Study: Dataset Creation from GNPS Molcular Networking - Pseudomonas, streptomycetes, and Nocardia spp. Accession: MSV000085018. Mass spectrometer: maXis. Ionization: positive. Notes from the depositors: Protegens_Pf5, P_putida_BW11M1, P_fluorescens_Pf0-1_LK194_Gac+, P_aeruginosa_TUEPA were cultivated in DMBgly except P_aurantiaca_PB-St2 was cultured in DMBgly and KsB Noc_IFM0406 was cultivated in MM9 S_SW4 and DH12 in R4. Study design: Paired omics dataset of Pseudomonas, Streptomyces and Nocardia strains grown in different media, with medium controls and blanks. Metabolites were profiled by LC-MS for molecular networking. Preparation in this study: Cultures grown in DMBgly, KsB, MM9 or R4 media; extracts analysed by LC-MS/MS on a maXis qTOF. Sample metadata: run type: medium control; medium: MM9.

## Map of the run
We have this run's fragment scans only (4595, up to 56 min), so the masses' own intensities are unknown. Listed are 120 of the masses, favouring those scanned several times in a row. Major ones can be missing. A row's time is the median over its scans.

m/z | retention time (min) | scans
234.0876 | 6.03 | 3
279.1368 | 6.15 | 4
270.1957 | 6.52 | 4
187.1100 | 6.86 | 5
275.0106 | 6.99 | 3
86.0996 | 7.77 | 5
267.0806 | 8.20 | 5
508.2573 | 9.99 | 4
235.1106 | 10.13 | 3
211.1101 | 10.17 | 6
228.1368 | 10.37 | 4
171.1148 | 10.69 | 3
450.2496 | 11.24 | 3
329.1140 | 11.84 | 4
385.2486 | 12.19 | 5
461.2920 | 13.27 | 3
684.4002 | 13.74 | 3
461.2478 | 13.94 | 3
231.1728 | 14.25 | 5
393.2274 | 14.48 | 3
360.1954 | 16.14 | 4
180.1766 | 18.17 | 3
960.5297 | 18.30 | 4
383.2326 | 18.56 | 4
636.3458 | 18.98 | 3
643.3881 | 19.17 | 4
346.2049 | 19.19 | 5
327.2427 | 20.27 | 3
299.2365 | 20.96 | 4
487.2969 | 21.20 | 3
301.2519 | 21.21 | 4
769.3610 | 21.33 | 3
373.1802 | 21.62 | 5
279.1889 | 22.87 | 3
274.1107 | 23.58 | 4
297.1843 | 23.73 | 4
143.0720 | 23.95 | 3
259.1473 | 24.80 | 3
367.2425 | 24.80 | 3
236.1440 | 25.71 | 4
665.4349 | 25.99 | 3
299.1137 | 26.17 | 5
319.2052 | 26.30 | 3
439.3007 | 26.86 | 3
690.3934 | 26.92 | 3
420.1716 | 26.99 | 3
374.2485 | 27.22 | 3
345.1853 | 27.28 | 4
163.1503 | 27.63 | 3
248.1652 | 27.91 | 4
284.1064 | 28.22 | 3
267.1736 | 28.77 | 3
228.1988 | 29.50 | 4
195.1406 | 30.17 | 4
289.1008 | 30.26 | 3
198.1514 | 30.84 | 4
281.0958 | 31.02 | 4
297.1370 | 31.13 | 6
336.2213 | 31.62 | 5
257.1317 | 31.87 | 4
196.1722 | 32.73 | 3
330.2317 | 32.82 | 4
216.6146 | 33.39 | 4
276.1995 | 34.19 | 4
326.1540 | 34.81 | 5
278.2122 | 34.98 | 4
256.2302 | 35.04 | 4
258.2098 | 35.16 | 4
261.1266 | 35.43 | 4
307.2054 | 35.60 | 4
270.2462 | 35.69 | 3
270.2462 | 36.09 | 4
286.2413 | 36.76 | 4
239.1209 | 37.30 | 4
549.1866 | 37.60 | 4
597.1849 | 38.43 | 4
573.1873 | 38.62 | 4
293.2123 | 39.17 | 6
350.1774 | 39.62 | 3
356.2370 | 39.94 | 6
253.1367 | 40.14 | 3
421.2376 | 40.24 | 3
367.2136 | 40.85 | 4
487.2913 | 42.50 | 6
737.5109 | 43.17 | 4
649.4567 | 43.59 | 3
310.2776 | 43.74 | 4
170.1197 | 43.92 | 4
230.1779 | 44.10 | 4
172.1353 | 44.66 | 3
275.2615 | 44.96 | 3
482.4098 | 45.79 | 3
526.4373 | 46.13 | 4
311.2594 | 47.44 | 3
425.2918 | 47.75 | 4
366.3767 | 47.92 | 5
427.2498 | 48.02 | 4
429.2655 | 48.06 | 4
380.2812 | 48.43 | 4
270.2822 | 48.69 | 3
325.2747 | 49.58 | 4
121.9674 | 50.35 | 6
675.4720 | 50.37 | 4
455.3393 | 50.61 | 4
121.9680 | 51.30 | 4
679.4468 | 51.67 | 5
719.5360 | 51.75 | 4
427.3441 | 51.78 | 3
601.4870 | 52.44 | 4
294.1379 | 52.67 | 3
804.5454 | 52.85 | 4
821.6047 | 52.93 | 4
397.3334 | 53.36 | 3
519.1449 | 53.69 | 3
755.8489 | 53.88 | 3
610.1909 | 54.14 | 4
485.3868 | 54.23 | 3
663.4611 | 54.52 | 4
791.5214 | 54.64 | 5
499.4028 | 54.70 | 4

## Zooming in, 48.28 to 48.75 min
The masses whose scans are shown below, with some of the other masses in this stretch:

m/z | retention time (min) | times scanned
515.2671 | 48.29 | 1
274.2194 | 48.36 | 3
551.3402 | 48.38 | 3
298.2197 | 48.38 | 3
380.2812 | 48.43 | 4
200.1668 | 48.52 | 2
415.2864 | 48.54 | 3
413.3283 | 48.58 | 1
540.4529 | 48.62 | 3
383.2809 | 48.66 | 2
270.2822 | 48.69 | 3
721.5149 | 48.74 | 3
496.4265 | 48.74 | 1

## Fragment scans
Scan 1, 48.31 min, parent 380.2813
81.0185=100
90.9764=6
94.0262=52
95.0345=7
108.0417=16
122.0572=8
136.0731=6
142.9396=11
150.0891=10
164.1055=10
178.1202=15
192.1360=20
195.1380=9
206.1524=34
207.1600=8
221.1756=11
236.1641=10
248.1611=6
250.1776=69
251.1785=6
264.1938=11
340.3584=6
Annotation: C20H39NNaO4+; most likely C20H39NO4 as [M+Na]+. No structure assigned.
Peaks:
  m/z 264.1938 C14H27NNaO2+
  m/z 250.1776 C13H25NNaO2+
  m/z 221.1756 C11H25O4+
  m/z 207.1600 C10H23O4+
  m/z 206.1524 C11H21NNaO+
  m/z 195.1380 C12H19O2+
  m/z 192.1360 C10H19NNaO+
  m/z 178.1202 C9H17NNaO+
  m/z 164.1055 C8H15NNaO+
  m/z 150.0891 C7H13NNaO+
  m/z 136.0731 C6H11NNaO+
  m/z 122.0572 C5H9NNaO+
  m/z 108.0417 C4H7NNaO+
  m/z 95.0345 C2H7O4+
  m/z 94.0262 C3H5NNaO+

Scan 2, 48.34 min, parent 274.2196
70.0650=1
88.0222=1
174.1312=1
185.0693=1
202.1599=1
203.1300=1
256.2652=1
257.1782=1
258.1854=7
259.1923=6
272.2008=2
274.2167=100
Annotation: Best ion formula, uncertain: C18H28NO+.
Candidates for C18H27NO [M+H]+, with the chance of each:
  CCC(=O)c1c(C(C)C)nc(C)c2c1CCCC2(C)C, p=12%
  Cc1cc(C(C)C)c2c(n1)C(C)C(C)OC=C2C(C)C, p=6%
  CCC(=O)c1c(C(C)C)nc(C)c2c1C(C)(C)CCC2, p=3%
  not listed, p=79%
Peaks:
  m/z 274.2167 C18H28NO+ precursor
  m/z 259.1923 C17H25NO+•
  m/z 258.1854 C17H24NO+ (CH4 lost)
  m/z 203.1300 C13H17NO+•
  m/z 202.1599 C14H20N+ (C4H8O lost)
  m/z 70.0650 C4H8N+

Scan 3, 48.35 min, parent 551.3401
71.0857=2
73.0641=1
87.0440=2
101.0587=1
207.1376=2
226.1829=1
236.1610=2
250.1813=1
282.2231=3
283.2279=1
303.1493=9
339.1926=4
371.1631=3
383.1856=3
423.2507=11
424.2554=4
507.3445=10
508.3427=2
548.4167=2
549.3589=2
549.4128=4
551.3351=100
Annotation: Best ion formula, uncertain: C32H48NaO6+.

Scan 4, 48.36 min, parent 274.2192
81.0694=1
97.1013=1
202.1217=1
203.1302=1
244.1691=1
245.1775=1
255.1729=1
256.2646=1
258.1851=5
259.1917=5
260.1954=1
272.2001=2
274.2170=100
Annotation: C18H28NO+; most likely C18H27NO as [M+H]+. No structure assigned.

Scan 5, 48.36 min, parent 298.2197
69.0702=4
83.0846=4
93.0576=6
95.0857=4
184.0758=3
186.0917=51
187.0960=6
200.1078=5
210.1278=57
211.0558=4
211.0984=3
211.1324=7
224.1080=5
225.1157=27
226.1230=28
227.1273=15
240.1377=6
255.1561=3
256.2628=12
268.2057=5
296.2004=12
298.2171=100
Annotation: C20H28NO+; most likely C20H27NO as [M+H]+. No structure assigned. Class: Benzene and substituted derivatives.
Peaks:
  m/z 298.2171 C20H28NO+ precursor
  m/z 268.2057 C19H26N+ (CH2O lost)
  m/z 240.1377 C16H18NO+ (C4H10 lost)
  m/z 226.1230 C15H16NO+ (C5H12 lost)
  m/z 210.1278 C15H16N+ (C5H12O lost)
  m/z 200.1078 C13H14NO+ (C7H14 lost)
  m/z 186.0917 C12H12NO+
  m/z 184.0758 C12H10NO+
  m/z 95.0857 C7H11+
  m/z 93.0576 C6H7N+•
  m/z 83.0846 C6H11+
  m/z 69.0702 C5H9+

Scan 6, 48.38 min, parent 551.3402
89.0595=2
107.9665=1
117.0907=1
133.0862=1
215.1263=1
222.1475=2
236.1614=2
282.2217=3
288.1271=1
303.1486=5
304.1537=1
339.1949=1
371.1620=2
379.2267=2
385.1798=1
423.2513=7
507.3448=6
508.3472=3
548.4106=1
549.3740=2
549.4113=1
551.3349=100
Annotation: Best ion formula, uncertain: C32H48NaO6+.
Peaks:
  m/z 551.3349 C32H48NaO6+ precursor
  m/z 507.3448 C31H48NaO4+ (CO2 lost)
  m/z 423.2513 C25H36NaO4+
  m/z 379.2267 C25H31O3+
  m/z 339.1949 C22H27O3+
  m/z 215.1263 C9H20NaO4+
  m/z 117.0907 C6H13O2+

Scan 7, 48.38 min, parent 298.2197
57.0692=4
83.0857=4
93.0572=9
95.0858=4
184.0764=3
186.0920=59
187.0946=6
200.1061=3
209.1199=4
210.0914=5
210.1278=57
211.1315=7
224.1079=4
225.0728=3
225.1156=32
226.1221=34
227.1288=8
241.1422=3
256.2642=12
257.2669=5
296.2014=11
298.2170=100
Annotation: C20H28NO+; most likely C20H27NO as [M+H]+. No structure assigned. Class: Benzene and substituted derivatives.
Peaks:
  m/z 298.2170 C20H28NO+ precursor
  m/z 226.1221 C15H16NO+ (C5H12 lost)
  m/z 210.1278 C15H16N+ (C5H12O lost)
  m/z 186.0920 C12H12NO+
  m/z 184.0764 C12H10NO+
  m/z 95.0858 C7H11+
  m/z 93.0572 C6H7N+•
  m/z 83.0857 C6H11+
  m/z 57.0692 C4H9+

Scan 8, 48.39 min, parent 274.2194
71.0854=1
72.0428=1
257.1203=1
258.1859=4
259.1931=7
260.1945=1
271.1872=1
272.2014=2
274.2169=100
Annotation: C18H28NO+; most likely C18H27NO as [M+H]+. No structure assigned.
Candidates for C18H27NO [M+H]+, with the chance of each:
  5,7-ditert-butyl-2-propan-2-yl-1,3-benzoxazole, CC(C)c1nc2cc(C(C)(C)C)cc(C(C)(C)C)c2o1, p=28%
  CC(C)(C)c1cc(C2=NCCC2)cc(C(C)(C)C)c1O (in silico), p=13%
  4,7-ditert-butyl-5-propan-2-ylfuro[2,3-c]pyridine, CC(C)c1nc(C(C)(C)C)c2occc2c1C(C)(C)C, p=3%
  not listed, p=56%
Peaks:
  m/z 274.2169 C18H28NO+ precursor
  m/z 259.1931 C17H25NO+•
  m/z 258.1859 C17H24NO+ (CH4 lost)
  m/z 71.0854 C5H11+

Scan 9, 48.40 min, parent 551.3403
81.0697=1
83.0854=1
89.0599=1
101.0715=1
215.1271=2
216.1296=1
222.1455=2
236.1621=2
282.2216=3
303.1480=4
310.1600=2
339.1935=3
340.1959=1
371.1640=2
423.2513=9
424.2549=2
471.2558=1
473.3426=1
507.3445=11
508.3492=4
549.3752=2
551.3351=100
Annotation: Best ion formula, uncertain: C32H48NaO6+.
Peaks:
  m/z 551.3351 C32H48NaO6+ precursor
  m/z 507.3445 C31H48NaO4+ (CO2 lost)
  m/z 423.2513 C25H36NaO4+
  m/z 339.1935 C20H28NaO3+
  m/z 215.1271 C11H19O4+
  m/z 83.0854 C6H11+
  m/z 81.0697 C6H9+

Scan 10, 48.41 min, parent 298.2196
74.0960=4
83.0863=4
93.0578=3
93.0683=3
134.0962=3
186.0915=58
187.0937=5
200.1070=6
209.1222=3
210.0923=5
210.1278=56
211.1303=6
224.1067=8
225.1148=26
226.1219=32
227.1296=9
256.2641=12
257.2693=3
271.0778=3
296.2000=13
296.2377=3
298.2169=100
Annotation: C20H28NO+; most likely C20H27NO as [M+H]+. No structure assigned. Class: Benzene and substituted derivatives.
Peaks:
  m/z 298.2169 C20H28NO+ precursor
  m/z 226.1219 C15H16NO+ (C5H12 lost)
  m/z 210.1278 C15H16N+ (C5H12O lost)
  m/z 200.1070 C13H14NO+ (C7H14 lost)
  m/z 186.0915 C12H12NO+
  m/z 134.0962 C9H12N+
  m/z 83.0863 C6H11+
  m/z 74.0960 C4H12N+

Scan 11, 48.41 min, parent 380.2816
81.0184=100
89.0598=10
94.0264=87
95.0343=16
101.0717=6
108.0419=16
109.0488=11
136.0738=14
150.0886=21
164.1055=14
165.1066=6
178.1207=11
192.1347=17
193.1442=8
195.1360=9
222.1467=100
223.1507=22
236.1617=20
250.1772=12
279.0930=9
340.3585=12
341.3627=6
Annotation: C20H39NNaO4+; most likely C20H39NO4 as [M+Na]+. No structure assigned. This scan alone may not settle the call.
Peaks:
  m/z 250.1772 C13H25NNaO2+
  m/z 236.1617 C12H23NNaO2+
  m/z 222.1467 C11H21NNaO2+
  m/z 195.1360 C10H20NaO2+
  m/z 193.1442 C9H21O4+
  m/z 178.1207 C9H17NNaO+
  m/z 164.1055 C8H15NNaO+
  m/z 150.0886 C7H13NNaO+
  m/z 136.0738 C6H11NNaO+
  m/z 109.0488 C3H9O4+
  m/z 108.0419 C4H7NNaO+
  m/z 95.0343 C2H7O4+
  m/z 94.0264 C3H5NNaO+

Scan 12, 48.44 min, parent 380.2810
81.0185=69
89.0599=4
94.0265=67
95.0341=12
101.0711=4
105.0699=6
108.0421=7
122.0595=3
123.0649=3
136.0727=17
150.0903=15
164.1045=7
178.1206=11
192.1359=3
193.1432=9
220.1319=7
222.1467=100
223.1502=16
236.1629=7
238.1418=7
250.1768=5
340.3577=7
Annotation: Best ion formula, uncertain: C20H39NNaO4+. This scan alone may not settle the call.
Peaks:
  m/z 238.1418 C11H21NNaO3+
  m/z 236.1629 C12H23NNaO2+
  m/z 222.1467 C11H21NNaO2+
  m/z 220.1319 C11H19NNaO2+
  m/z 193.1432 C9H21O4+
  m/z 178.1206 C9H17NNaO+
  m/z 164.1045 C8H15NNaO+
  m/z 136.0727 C6H11NNaO+
  m/z 108.0421 C4H7NNaO+
  m/z 105.0699 C8H9+
  m/z 95.0341 C2H7O4+
  m/z 94.0265 C3H5NNaO+

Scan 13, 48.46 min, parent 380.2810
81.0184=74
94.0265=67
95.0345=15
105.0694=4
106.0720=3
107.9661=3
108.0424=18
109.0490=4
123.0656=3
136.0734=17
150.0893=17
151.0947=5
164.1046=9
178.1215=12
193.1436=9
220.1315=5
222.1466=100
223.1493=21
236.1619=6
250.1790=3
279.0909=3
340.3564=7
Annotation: C20H39NNaO4+; most likely C20H39NO4 as [M+Na]+. No structure assigned. This scan alone may not settle the call.
Peaks:
  m/z 236.1619 C12H23NNaO2+
  m/z 222.1466 C11H21NNaO2+
  m/z 220.1315 C11H19NNaO2+
  m/z 193.1436 C9H21O4+
  m/z 164.1046 C8H15NNaO+
  m/z 150.0893 C7H13NNaO+
  m/z 136.0734 C6H11NNaO+
  m/z 108.0424 C4H7NNaO+
  m/z 105.0694 C8H9+
  m/z 95.0345 C2H7O4+
  m/z 94.0265 C3H5NNaO+

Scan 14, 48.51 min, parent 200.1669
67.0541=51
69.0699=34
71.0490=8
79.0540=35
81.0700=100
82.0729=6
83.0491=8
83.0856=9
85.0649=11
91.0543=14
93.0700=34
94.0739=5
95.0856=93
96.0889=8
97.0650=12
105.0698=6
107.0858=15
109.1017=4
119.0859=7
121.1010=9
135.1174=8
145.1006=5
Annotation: The ion is C11H22NO2+.
Peaks:
  m/z 135.1174 C10H15+
  m/z 121.1010 C9H13+
  m/z 119.0859 C9H11+
  m/z 109.1017 C8H13+ (C3H9NO2 lost)
  m/z 107.0858 C8H11+
  m/z 105.0698 C8H9+
  m/z 97.0650 C6H9O+
  m/z 95.0856 C7H11+
  m/z 93.0700 C7H9+
  m/z 91.0543 C7H7+
  m/z 85.0649 C5H9O+
  m/z 83.0856 C6H11+
  m/z 83.0491 C5H7O+
  m/z 81.0700 C6H9+
  m/z 79.0540 C6H7+
  m/z 71.0490 C4H7O+
  m/z 69.0699 C5H9+
  m/z 67.0541 C5H7+

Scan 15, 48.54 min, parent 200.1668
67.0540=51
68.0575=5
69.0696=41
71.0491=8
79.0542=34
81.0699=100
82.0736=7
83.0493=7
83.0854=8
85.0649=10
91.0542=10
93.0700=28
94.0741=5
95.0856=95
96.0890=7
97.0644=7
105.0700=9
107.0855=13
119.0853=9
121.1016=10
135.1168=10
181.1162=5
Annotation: The ion is C11H22NO2+.
Peaks:
  m/z 135.1168 C10H15+
  m/z 121.1016 C9H13+
  m/z 119.0853 C9H11+
  m/z 107.0855 C8H11+
  m/z 105.0700 C8H9+
  m/z 97.0644 C6H9O+
  m/z 95.0856 C7H11+
  m/z 93.0700 C7H9+
  m/z 91.0542 C7H7+
  m/z 85.0649 C5H9O+
  m/z 83.0854 C6H11+
  m/z 83.0493 C5H7O+
  m/z 81.0699 C6H9+
  m/z 79.0542 C6H7+
  m/z 71.0491 C4H7O+
  m/z 69.0696 C5H9+
  m/z 67.0540 C5H7+

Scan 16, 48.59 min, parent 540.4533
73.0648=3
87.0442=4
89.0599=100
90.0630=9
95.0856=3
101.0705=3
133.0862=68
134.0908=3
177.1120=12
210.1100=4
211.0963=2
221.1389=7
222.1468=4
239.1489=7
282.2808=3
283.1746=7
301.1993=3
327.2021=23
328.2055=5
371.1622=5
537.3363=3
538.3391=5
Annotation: [M+NH4]+ of C28H58O8; a weak lead is CCCCCCCCCCCCCCOCCOCCOCCOCCOCCOCCOCCO or something close to it. Class: Organooxygen compounds.
Peaks:
  m/z 327.2021 C14H31O8+
  m/z 283.1746 C12H27O7+
  m/z 239.1489 C10H23O6+

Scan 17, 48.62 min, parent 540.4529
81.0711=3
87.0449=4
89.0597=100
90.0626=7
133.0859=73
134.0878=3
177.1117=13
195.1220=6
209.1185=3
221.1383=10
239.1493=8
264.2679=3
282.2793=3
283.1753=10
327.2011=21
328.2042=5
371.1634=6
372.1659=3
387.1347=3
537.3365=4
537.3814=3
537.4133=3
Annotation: [M+NH4]+ of C28H58O8; a weak lead is CCCCCCCCCCCCCCOCCOCCOCCOCCOCCOCCOCCO or something close to it. Class: Organooxygen compounds.
Peaks:
  m/z 327.2011 C14H31O8+
  m/z 283.1753 C12H27O7+
  m/z 239.1493 C10H23O6+
  m/z 195.1220 C8H19O5+

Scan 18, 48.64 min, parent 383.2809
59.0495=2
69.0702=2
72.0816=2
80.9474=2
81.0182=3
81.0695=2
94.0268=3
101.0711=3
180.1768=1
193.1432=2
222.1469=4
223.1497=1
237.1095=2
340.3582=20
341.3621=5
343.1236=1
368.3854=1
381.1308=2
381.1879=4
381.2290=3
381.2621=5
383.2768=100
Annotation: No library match. No formula scored well. Small ions: 101.0711 C4H9N2O+, 81.0695 C6H9+, 69.0702 C5H9+, 59.0495 C3H7O+.

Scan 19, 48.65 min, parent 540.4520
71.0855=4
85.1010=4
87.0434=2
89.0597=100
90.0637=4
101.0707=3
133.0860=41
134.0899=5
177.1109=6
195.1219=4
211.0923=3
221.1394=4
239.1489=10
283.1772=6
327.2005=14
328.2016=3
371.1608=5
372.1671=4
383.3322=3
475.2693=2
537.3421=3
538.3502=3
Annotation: [M+NH4]+ of C28H58O8; a weak lead is CCCCCCCCCCCCCCOCCOCCOCCOCCOCCOCCOCCO or something close to it.
Peaks:
  m/z 327.2005 C14H31O8+
  m/z 239.1489 C10H23O6+
  m/z 85.1010 C6H13+
  m/z 71.0855 C5H11+

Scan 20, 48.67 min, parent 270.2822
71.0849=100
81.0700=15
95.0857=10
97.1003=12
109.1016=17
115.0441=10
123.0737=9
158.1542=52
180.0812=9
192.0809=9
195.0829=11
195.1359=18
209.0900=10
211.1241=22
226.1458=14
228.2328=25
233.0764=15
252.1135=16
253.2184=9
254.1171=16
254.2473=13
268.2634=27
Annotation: Best ion formula, uncertain: C17H36NO+.
Peaks:
  m/z 254.2473 C16H32NO+ (CH4 lost)
  m/z 228.2328 C14H30NO+ (C3H6 lost)
  m/z 158.1542 C9H20NO+
  m/z 109.1016 C8H13+
  m/z 97.1003 C7H13+
  m/z 95.0857 C7H11+
  m/z 81.0700 C6H9+
  m/z 71.0849 C5H11+

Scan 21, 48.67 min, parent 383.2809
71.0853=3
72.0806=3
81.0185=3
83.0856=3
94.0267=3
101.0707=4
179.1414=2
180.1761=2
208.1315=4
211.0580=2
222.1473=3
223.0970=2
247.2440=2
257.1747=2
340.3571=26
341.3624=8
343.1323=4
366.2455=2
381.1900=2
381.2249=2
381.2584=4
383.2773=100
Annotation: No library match. No formula scored well. Small ions: 101.0707 C4H9N2O+, 83.0856 C6H11+, 72.0806 C4H10N+, 71.0853 C5H11+.

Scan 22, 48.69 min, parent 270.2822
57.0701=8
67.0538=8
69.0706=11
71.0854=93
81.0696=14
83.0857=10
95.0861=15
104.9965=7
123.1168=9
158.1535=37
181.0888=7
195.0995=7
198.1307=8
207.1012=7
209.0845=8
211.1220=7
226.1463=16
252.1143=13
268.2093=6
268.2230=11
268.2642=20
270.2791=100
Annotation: C17H36NO+; most likely C17H35NO as [M+H]+. No structure assigned.
Peaks:
  m/z 270.2791 C17H36NO+ precursor
  m/z 158.1535 C9H20NO+
  m/z 123.1168 C9H15+
  m/z 95.0861 C7H11+
  m/z 83.0857 C6H11+
  m/z 81.0696 C6H9+
  m/z 71.0854 C5H11+
  m/z 69.0706 C5H9+
  m/z 67.0538 C5H7+
  m/z 57.0701 C4H9+

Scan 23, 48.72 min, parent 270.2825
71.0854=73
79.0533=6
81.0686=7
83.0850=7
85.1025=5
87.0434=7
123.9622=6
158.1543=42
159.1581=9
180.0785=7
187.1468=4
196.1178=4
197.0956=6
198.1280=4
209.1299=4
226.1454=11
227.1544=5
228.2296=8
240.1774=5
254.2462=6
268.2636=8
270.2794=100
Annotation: Best ion formula, uncertain: C17H36NO+.
Peaks:
  m/z 270.2794 C17H36NO+ precursor
  m/z 158.1543 C9H20NO+
  m/z 83.0850 C6H11+
  m/z 79.0533 C6H7+
  m/z 71.0854 C5H11+

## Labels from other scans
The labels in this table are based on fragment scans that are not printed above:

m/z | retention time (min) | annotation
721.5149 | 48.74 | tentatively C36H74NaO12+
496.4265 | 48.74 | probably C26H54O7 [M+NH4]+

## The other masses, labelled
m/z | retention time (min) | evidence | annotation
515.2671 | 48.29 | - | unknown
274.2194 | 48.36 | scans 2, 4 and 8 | probably C18H27NO [M+H]+
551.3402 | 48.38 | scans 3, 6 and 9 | tentatively C32H48NaO6+
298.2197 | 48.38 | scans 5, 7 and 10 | probably C20H27NO [M+H]+
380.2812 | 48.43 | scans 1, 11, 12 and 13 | probably C20H39NO4 [M+Na]+
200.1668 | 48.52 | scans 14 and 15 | C11H22NO2+
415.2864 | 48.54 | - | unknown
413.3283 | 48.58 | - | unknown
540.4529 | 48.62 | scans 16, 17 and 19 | tentatively CCCCCCCCCCCCCCOCCOCCOCCOCCOCCOCCOCCO or an isomer, C28H58O8 [M+NH4]+, usually a lab contaminant
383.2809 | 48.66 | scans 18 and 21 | unknown
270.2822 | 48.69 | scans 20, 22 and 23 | probably C17H35NO [M+H]+